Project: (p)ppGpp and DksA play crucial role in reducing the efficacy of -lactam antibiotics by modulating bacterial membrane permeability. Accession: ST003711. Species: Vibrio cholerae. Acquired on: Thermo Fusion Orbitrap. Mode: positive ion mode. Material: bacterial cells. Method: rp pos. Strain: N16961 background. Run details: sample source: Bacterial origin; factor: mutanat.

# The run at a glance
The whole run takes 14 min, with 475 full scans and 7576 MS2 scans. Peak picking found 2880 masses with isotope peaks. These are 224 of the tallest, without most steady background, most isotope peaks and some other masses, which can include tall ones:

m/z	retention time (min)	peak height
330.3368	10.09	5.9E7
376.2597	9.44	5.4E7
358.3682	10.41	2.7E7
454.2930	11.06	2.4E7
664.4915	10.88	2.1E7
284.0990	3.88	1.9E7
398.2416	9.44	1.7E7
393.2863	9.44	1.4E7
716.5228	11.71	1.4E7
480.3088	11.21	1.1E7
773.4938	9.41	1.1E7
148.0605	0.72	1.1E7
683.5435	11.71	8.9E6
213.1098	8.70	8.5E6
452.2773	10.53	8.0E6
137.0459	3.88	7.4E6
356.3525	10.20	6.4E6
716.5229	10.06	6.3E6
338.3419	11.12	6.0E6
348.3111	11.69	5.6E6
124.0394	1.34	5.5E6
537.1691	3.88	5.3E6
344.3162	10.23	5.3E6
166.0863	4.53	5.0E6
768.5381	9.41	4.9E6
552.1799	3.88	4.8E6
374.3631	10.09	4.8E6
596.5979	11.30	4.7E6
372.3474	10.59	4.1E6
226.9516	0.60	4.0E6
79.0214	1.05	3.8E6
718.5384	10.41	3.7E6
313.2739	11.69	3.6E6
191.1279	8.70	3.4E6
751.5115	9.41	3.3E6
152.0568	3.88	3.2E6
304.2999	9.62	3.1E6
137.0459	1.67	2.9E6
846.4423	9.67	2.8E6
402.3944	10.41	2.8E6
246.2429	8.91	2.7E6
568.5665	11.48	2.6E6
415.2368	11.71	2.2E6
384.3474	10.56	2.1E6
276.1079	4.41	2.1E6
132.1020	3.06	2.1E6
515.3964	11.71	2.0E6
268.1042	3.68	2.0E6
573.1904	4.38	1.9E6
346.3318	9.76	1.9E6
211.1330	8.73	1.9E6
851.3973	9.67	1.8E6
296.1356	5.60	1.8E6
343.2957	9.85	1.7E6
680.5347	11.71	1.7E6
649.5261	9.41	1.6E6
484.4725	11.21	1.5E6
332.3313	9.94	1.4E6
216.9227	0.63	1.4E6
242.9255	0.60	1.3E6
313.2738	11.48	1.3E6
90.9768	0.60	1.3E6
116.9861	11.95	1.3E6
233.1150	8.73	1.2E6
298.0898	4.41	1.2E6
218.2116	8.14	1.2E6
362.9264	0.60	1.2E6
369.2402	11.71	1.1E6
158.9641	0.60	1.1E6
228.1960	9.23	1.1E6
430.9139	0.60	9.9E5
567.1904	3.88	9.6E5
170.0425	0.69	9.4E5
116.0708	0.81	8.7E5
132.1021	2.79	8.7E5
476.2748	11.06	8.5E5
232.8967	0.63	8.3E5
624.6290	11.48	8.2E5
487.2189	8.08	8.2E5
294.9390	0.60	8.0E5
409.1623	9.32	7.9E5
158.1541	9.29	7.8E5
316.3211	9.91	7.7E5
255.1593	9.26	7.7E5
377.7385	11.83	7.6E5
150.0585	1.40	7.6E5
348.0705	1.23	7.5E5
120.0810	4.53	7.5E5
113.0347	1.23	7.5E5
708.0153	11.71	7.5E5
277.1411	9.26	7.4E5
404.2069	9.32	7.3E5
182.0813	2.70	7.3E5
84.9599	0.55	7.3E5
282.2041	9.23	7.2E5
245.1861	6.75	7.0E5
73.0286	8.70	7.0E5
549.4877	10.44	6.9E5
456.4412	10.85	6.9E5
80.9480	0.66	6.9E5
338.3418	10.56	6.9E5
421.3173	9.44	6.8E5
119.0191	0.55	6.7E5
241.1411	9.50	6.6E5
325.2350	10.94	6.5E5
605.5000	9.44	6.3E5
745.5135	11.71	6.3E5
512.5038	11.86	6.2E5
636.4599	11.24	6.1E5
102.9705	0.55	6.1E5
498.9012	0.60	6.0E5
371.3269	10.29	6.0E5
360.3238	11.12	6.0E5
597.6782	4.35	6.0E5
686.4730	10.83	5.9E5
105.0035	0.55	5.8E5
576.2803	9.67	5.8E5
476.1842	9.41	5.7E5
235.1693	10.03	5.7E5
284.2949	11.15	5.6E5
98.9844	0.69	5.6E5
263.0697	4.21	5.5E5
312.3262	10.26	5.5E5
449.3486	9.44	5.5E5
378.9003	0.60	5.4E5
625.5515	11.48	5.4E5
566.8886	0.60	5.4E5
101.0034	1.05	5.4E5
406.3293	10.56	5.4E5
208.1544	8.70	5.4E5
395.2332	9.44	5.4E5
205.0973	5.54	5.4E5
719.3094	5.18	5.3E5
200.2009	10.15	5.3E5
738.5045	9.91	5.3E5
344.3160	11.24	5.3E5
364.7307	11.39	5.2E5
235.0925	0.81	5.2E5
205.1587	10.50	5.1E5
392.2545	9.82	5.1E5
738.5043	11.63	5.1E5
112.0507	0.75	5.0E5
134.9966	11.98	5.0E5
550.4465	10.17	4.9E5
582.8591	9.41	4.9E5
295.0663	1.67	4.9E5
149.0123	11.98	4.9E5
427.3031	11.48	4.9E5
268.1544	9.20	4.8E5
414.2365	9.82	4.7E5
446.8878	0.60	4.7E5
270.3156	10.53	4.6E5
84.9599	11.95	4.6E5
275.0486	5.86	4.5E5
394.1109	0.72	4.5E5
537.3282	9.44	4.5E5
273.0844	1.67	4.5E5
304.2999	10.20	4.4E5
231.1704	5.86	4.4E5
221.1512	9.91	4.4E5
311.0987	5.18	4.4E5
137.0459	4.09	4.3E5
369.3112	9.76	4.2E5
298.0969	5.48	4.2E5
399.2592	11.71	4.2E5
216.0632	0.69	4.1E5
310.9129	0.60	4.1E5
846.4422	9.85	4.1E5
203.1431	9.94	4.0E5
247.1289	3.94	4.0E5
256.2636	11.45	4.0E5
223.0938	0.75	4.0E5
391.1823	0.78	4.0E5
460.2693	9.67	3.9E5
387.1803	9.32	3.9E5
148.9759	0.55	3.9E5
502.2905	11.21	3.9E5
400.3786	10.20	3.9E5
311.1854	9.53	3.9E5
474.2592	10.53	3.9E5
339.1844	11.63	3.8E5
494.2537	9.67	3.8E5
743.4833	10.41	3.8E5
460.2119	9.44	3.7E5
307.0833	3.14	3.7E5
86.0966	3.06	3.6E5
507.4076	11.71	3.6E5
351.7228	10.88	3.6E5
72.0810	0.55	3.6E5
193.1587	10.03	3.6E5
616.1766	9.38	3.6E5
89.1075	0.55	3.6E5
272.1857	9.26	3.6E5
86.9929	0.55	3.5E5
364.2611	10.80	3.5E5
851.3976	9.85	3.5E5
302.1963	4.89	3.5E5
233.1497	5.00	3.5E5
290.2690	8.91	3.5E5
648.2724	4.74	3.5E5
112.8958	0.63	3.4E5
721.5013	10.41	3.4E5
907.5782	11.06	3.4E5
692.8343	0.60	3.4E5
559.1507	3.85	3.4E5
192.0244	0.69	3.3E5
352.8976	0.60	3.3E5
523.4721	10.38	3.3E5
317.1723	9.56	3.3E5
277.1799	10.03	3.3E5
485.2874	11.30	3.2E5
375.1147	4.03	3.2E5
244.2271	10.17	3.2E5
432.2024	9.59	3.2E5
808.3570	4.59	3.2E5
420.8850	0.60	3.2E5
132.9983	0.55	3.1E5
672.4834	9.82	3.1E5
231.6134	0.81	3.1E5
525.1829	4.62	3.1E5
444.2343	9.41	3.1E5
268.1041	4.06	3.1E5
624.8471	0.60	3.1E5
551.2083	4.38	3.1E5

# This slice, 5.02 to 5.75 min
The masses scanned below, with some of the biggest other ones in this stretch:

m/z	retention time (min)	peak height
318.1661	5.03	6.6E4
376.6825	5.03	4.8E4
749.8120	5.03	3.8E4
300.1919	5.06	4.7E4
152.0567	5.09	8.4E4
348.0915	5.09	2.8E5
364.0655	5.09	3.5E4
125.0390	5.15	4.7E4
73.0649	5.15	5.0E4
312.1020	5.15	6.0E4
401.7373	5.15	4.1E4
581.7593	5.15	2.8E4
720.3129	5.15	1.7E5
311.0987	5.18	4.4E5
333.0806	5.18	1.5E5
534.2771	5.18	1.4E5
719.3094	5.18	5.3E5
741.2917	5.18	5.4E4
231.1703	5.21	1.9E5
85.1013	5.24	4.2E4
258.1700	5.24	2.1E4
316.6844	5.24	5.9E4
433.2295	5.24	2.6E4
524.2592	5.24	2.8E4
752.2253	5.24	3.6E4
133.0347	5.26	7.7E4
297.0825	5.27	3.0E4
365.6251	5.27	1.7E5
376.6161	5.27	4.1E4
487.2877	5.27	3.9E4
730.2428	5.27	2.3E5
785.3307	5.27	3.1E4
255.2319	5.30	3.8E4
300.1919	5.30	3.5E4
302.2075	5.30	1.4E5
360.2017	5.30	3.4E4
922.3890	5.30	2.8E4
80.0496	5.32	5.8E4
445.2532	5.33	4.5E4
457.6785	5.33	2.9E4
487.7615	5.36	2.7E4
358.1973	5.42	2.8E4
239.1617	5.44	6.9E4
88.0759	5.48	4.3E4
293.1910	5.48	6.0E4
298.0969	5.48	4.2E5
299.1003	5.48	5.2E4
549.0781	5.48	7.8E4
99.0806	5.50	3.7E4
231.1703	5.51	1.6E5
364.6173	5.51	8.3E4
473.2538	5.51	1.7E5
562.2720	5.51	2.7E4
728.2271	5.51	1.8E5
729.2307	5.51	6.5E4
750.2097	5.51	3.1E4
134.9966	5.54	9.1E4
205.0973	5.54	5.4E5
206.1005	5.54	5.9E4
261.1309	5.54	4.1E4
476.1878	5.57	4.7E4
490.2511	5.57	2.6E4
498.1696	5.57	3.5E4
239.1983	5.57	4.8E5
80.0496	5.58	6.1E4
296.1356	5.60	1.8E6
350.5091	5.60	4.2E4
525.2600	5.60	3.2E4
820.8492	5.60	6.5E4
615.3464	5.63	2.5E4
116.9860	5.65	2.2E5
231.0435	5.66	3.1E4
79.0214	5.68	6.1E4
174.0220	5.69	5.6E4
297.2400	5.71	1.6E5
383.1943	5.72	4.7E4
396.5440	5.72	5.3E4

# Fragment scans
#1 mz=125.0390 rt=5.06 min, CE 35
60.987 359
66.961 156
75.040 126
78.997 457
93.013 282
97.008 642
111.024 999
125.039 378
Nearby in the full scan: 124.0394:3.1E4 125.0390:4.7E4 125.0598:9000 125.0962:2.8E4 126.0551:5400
Reads as aluminium adduct ion (AlC2H10O4+).

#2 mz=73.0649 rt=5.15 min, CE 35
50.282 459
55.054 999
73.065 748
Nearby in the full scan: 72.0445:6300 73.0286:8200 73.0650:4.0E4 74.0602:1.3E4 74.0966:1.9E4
Ion formula C4H9O+; adduct and structure open. This scan alone may not settle the call.
Annotated peaks: 73.065 = precursor; 55.054 = C4H7+ loss of H2O
Chance of each structure for C4H8O [M+H]+: 13% 2-methylpropanal, CC(C)C=O; 7% Butanone, CCC(C)=O; 80% none of these

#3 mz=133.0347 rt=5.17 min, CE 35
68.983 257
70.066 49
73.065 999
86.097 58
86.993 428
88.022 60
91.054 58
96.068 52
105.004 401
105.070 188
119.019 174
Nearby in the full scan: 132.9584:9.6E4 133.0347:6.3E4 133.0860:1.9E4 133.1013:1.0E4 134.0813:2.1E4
Reads as magnesium adduct ion (MgC3H9O4+). The spectrum may be mixed.

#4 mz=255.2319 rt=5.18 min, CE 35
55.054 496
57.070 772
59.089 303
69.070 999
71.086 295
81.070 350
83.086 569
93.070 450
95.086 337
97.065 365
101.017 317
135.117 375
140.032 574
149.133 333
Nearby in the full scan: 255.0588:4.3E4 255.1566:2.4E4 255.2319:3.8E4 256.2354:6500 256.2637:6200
Ion C16H31O2+, likely [M+H]+ of C16H30O2; structure open. The spectrum may be mixed.
Annotated peaks: 135.117 = C10H15+; 97.065 = C6H9O+ loss of C10H22O; 95.086 = C7H11+ loss of C9H20O2; 93.070 = C7H9+; 83.086 = C6H11+ loss of C10H20O2; 81.070 = C6H9+ loss of C10H22O2; 71.086 = C5H11+ loss of C11H20O2; 69.070 = C5H9+ loss of C11H22O2; 57.070 = C4H9+ loss of C12H22O2; 55.054 = C4H7+

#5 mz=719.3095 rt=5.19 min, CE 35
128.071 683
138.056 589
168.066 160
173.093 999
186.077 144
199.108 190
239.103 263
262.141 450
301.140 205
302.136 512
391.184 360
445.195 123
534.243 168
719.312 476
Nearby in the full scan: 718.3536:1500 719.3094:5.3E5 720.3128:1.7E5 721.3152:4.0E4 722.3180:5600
Ion C29H47N6O15+, likely [M+H]+ of C29H46N6O15; structure open. Class: Carboxylic acids and derivatives.
Annotated peaks: 719.312 = precursor; 302.136 = C12H20N3O6+; 301.140 = C13H21N2O6+; 262.141 = C10H20N3O5+; 239.103 = C11H15N2O4+; 199.108 = C9H15N2O3+; 186.077 = C8H12NO4+; 173.093 = C7H13N2O3+; 168.066 = C8H10NO3+; 138.056 = C7H8NO2+; 128.071 = C6H10NO2+
Chance of each structure: 6% CC(=O)NC1C(O)OC(CO)C(O)C1OC(C)C(=O)NC(C)C(=O)NC(CCC(=O)NC(CCCC(N)C(=O)O)C(=O)NC(C)C(=O)O)C(=O)O as [M+H-H2O]+; 6% CC(=O)NC1C2OCC(O2)C(O)C1OC(C)C(=O)NC(C)C(=O)NC(CCC(=O)NC(CCCC(N)C(=O)O)C(=O)NC(C)C(=O)O)C(=O)O as [M+H]+ (in silico); 3% CC(=O)NC1C2OCC(O2)C(O)C1OC(C)C(=O)NC(C)C(=O)NC(CCC(=O)O)C(=O)NC(CCCC(N)C(=O)O)C(=O)NC(C)C(=O)O as [M+H]+; 85% none of these

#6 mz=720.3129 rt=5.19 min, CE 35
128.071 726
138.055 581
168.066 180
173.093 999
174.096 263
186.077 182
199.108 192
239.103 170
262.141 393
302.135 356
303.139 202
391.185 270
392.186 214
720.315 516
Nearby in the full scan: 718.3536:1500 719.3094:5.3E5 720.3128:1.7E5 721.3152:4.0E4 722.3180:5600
Ion C29H47N6O15+, likely [M+H]+ of C29H46N6O15; structure open. Class: Carboxylic acids and derivatives. The selected precursor is its M+1 isotope peak.

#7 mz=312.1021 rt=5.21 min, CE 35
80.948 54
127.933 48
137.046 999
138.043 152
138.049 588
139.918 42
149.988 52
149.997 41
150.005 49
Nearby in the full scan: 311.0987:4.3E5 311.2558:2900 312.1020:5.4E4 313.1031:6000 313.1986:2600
Ion C12H15N4O6+, likely [M+H]+ of C12H14N4O6; structure open. Class: Purine nucleosides. The selected precursor is its M+1 isotope peak.

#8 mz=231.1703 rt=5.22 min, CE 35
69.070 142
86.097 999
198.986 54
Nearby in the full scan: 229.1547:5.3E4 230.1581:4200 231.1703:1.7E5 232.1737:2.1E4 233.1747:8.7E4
[M+H]+ of C11H22N2O3; a weak lead is H-Ile-Val-OH, CCC(C)C(N)C(=O)NC(C(=O)O)C(C)C or something close to it. Class: Carboxylic acids and derivatives.
Annotated peaks: 86.097 = C5H12N+ loss of C6H11NO3; 69.070 = C5H9+ loss of C6H14N2O3

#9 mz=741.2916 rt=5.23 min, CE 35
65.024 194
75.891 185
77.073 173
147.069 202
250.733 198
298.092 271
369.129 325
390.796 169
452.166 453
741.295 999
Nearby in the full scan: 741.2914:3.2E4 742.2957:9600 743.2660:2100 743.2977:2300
Comes out with scan 5, and together they fit one molecule, C29H46N6O15, as [M+H]+ there and [M+Na]+ here. That would make the ion C29H46N6NaO15+.
Annotated peaks: 741.295 = precursor; 452.166 = C18H27N3NaO9+; 147.069 = C9H9NO+•; 65.024 = CH5O3+

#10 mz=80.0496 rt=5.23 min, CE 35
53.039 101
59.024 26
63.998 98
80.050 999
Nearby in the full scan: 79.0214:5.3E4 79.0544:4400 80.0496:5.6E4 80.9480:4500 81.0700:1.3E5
Ion formula C5H6N+; adduct and structure open.

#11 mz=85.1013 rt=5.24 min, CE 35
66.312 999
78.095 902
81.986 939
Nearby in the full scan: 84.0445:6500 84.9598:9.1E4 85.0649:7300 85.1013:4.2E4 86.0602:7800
Ion formula C6H13+; adduct and structure open. Possibly formed in the source. Much of the strong signal is not assigned to this ion. The spectrum may be mixed.

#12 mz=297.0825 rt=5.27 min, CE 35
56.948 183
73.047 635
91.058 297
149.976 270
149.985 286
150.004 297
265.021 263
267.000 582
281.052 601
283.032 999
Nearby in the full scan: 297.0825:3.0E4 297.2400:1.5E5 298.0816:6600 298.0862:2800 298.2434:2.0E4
Reads as iron adduct ion (FeC10H25O4S+). The spectrum may be mixed.

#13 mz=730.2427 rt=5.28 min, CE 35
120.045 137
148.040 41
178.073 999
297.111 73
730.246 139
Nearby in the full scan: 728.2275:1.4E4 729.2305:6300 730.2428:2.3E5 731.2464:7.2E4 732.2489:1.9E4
Best ion formula, uncertain: C30H36N9O13+. Class: Carboxylic acids and derivatives.
Annotated peaks: 730.246 = precursor; 297.111 = C14H13N6O2+; 178.073 = C7H8N5O+; 148.040 = C8H6NO2+; 120.045 = C7H6NO+

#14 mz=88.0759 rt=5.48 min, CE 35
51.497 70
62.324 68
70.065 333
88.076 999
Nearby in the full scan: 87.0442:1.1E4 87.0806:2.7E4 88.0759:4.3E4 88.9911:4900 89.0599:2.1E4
Ion C4H10NO+, likely [M+H]+ of C4H9NO; structure open. This scan alone may not settle the call.
Annotated peaks: 88.076 = precursor; 70.065 = C4H8N+ loss of H2O
Chance of each structure for C4H9NO [M+H]+: 37% Morpholine, C1COCCN1; 5% 2-(1-Aziridinyl)ethanol, OCCN1CC1; 58% none of these

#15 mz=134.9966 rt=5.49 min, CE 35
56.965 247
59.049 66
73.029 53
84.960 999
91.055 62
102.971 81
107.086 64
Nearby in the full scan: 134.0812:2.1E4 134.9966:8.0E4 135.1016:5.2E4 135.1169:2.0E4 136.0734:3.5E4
Reads as calcium adduct ion (CaC2H7O4+). The spectrum may be mixed.

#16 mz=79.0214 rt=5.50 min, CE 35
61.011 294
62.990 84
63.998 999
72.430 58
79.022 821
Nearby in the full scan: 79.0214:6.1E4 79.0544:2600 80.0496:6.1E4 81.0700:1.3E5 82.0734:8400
Best structure, with high confidence: Dimethyl sulfoxide, C[S+](C)[O-] (C2H6OS, [M+H]+).
Annotated peaks: 79.022 = precursor; 62.990 = CH3OS+ loss of CH4; 61.011 = C2H5S+ loss of H2O
Chance of each structure for C2H6OS [M+H]+: 91% Dimethyl sulfoxide, C[S+](C)[O-]; 9% none of these

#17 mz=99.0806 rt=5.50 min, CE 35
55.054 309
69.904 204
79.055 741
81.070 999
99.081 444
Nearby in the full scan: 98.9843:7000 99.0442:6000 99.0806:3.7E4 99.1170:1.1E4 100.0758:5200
Ion C6H11O+, likely [M+H]+ of C6H10O; structure open.
Annotated peaks: 99.081 = precursor; 81.070 = C6H9+ loss of H2O; 55.054 = C4H7+ loss of C2H4O
Chance of each structure for C6H10O [M+H]+: 21% Cyclohexanone, O=C1CCCCC1; 8% 3-methylcyclopentanone, CC1CCC(=O)C1; 7% 4-hexen-3-one, CC=CC(=O)CC; 64% none of these

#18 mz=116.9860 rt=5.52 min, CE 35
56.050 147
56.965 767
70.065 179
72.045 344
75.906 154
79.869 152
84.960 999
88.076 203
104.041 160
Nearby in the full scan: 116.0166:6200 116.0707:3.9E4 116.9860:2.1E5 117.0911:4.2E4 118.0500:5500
Likely inorganic or metal-containing ion. This scan alone may not settle the call.

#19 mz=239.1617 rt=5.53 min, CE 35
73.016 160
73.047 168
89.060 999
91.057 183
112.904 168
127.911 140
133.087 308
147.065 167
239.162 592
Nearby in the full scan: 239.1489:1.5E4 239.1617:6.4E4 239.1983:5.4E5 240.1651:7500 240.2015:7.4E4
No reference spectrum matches. Formula candidates: C12H24NaO3+ 0.09. Fragments with one fitting formula: 133.087 C6H13O3+, 89.060 C4H9O2+. The spectrum may be mixed.

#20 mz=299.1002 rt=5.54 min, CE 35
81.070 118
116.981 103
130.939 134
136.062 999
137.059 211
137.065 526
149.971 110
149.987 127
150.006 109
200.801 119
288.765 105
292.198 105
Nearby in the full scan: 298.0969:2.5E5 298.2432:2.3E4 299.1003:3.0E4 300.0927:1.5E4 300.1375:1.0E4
Ion C11H16N5O3S+, likely [M+H]+ of C11H15N5O3S; structure open. The selected precursor is its M+1 isotope peak.

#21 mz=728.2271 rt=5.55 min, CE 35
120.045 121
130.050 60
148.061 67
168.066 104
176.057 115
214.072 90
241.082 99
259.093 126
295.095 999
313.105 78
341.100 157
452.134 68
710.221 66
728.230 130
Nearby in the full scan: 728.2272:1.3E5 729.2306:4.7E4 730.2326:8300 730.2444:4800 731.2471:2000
Ion C30H34N9O13+, likely [M+H]+ of C30H33N9O13; structure open. Class: Carboxylic acids and derivatives.
Annotated peaks: 728.230 = precursor; 710.221 = C30H32N9O12+ loss of H2O; 259.093 = C10H15N2O6+; 241.082 = C10H13N2O5+; 214.072 = C9H12NO5+; 176.057 = C7H6N5O+; 168.066 = C8H10NO3+; 148.061 = C5H10NO4+; 130.050 = C5H8NO3+; 120.045 = C7H6NO+
Chance of each structure for C30H33N9O13 [M+H]+: 15% Nc1nc2ncc(CN(C=O)c3ccc(C(=O)NC(CCC(=O)NC(CCC(=O)NC(CCC(=O)O)C(=O)O)C(=O)O)C(=O)O)cc3)nc2c(=O)[nH]1; 85% none of these

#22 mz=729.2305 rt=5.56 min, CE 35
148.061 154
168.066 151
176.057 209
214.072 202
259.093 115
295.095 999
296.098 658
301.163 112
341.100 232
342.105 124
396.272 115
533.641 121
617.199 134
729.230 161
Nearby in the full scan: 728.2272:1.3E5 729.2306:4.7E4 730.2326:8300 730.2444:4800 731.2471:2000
Ion C30H34N9O13+, likely [M+H]+ of C30H33N9O13; structure open. Class: Carboxylic acids and derivatives. The selected precursor is its M+1 isotope peak.

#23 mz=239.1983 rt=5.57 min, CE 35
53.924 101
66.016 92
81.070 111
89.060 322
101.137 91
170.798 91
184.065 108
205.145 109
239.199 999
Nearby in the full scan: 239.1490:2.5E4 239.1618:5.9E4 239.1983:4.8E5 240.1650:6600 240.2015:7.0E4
Ion formula C13H28NaO2+; adduct and structure open. This ion alone may not settle the call.

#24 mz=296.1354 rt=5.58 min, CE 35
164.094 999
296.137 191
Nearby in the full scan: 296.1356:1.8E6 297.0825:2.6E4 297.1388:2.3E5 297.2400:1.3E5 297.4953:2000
[M+H]+ of C12H17N5O4; a weak lead is N6,N6-Dimethyladenosine, CN(C)c1ncnc2c1ncn2C1OC(CO)C(O)C1O or something close to it. Class: Purine nucleosides. This scan alone may not settle the call.
Annotated peaks: 296.137 = precursor; 164.094 = C7H10N5+ loss of C5H8O4
Chance of each structure for C12H17N5O4 [M+H]+: 28% N6,N6-Dimethyladenosine, CN(C)c1ncnc2c1ncn2C1OC(CO)C(O)C1O; 72% none of these

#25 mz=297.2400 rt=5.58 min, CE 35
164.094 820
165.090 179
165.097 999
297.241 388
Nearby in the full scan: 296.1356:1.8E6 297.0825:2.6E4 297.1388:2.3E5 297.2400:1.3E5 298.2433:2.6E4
Ion formula C16H34NaO3+; adduct and structure open. This ion alone may not settle the call. Much of the strong signal is not assigned to this ion. The spectrum may be mixed.

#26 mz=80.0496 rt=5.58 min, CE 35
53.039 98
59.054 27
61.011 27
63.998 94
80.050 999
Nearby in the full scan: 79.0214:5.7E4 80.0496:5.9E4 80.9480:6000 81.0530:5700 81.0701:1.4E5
Best ion formula, uncertain: C5H6N+.

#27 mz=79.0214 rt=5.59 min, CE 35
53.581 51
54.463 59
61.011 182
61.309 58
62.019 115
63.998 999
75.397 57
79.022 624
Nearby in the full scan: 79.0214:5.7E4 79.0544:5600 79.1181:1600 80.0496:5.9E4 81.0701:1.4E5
Best structure, with high confidence: Dimethyl sulfoxide, C[S+](C)[O-] (C2H6OS, [M+H]+).
Annotated peaks: 79.022 = precursor; 61.011 = C2H5S+ loss of H2O
Chance of each structure for C2H6OS [M+H]+: 90% Dimethyl sulfoxide, C[S+](C)[O-]; 10% none of these

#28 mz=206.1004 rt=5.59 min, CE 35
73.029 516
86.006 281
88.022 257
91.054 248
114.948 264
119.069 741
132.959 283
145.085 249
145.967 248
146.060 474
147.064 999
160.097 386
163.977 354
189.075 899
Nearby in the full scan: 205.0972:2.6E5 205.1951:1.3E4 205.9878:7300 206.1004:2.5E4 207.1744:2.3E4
Ion formula C11H13N2O2+; adduct and structure open. The selected precursor is its M+1 isotope peak.

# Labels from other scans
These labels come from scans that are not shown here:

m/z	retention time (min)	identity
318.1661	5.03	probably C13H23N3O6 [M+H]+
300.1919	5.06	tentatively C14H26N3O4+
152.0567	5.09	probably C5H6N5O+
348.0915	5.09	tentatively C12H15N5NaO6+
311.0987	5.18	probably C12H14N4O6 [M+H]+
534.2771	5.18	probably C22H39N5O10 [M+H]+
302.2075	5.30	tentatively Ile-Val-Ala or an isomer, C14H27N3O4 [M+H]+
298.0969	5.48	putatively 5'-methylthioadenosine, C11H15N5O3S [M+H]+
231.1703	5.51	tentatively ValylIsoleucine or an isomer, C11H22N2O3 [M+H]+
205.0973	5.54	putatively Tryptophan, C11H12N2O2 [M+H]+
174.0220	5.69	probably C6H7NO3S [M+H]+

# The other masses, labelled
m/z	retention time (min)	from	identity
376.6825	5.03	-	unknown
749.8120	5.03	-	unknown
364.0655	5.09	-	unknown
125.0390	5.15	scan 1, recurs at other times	probably an aluminium adduct ion (perhaps background, or a peak's tail)
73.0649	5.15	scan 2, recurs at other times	probably C4H9O+ (perhaps background, or a peak's tail)
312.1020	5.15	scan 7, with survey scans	probably an isotope peak of 311.0987
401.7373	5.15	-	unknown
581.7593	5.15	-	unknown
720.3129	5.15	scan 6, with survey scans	probably an isotope peak of 719.3094
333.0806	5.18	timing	probably [M+Na]+ of the molecule that gives 311.0987 (C12H14N4O6)
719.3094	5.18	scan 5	probably C29H46N6O15 [M+H]+
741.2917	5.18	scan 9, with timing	probably [M+Na]+ of the molecule that gives 719.3094 (C29H46N6O15)
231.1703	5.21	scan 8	tentatively H-Ile-Val-OH or an isomer, C11H22N2O3 [M+H]+
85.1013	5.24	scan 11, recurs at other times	probably C6H13+ (the spectrum may be mixed) (perhaps background, or a peak's tail)
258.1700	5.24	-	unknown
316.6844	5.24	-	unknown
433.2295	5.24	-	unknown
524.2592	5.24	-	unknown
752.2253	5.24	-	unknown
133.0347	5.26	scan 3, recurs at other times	probably a magnesium adduct ion (perhaps background, or a peak's tail)
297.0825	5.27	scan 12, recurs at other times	probably an iron adduct ion (perhaps background, or a peak's tail)
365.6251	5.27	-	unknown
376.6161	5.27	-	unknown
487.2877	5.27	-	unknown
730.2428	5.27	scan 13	tentatively C30H36N9O13+
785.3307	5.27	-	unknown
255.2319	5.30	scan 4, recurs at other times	probably C16H30O2 [M+H]+ (the spectrum may be mixed) (perhaps background, or a peak's tail)
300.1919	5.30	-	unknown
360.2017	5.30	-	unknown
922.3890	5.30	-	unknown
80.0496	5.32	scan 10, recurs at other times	probably C5H6N+ (perhaps background, or a peak's tail)
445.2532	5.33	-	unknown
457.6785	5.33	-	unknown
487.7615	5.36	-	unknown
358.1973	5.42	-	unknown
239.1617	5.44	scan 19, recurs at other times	unknown (perhaps background, or a peak's tail)
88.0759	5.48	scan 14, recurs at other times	probably C4H9NO [M+H]+ (perhaps background, or a peak's tail)
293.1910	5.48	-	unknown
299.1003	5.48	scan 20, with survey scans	probably an isotope peak of 298.0969
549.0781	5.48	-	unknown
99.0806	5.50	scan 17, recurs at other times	probably C6H10O [M+H]+ (perhaps background, or a peak's tail)
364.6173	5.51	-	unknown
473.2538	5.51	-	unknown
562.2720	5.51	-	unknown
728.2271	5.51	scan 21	probably C30H33N9O13 [M+H]+
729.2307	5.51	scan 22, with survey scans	probably an isotope peak of 728.2271
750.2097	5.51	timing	probably [M+Na]+ of the molecule that gives 728.2271 (C30H33N9O13)
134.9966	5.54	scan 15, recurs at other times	probably a calcium adduct ion (perhaps background, or a peak's tail)
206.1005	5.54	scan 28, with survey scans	probably an isotope peak of 205.0973
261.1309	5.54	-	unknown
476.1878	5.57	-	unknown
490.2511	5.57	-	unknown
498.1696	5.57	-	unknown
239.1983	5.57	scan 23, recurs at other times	probably C13H28NaO2+ (perhaps background, or a peak's tail)
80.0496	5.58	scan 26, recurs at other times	tentatively C5H6N+ (perhaps background, or a peak's tail)
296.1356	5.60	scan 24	tentatively N6,N6-Dimethyladenosine or an isomer, C12H17N5O4 [M+H]+
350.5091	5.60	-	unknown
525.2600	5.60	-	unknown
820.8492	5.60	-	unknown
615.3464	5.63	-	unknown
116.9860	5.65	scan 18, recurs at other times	probably an inorganic or metal-containing ion (perhaps background, or a peak's tail)
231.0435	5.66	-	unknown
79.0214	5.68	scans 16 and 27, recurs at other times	Dimethyl sulfoxide, C2H6OS [M+H]+, usually a lab contaminant (perhaps background, or a peak's tail)
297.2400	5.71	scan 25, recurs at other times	probably C16H34NaO3+ (the spectrum may be mixed) (perhaps background, or a peak's tail)
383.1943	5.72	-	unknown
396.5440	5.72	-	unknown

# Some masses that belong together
- At 5.18 min, 2 masses probably come from one molecule, C29H46N6O15: 719.3094 [M+H]+ and 741.2917 [M+Na]+.
- At 5.18 min, 2 masses probably come from one molecule, C12H14N4O6: 311.0987 [M+H]+ and 333.0806 [M+Na]+.
- At 5.51 min, 2 masses probably come from one molecule, C30H33N9O13: 728.2271 [M+H]+ and 750.2097 [M+Na]+.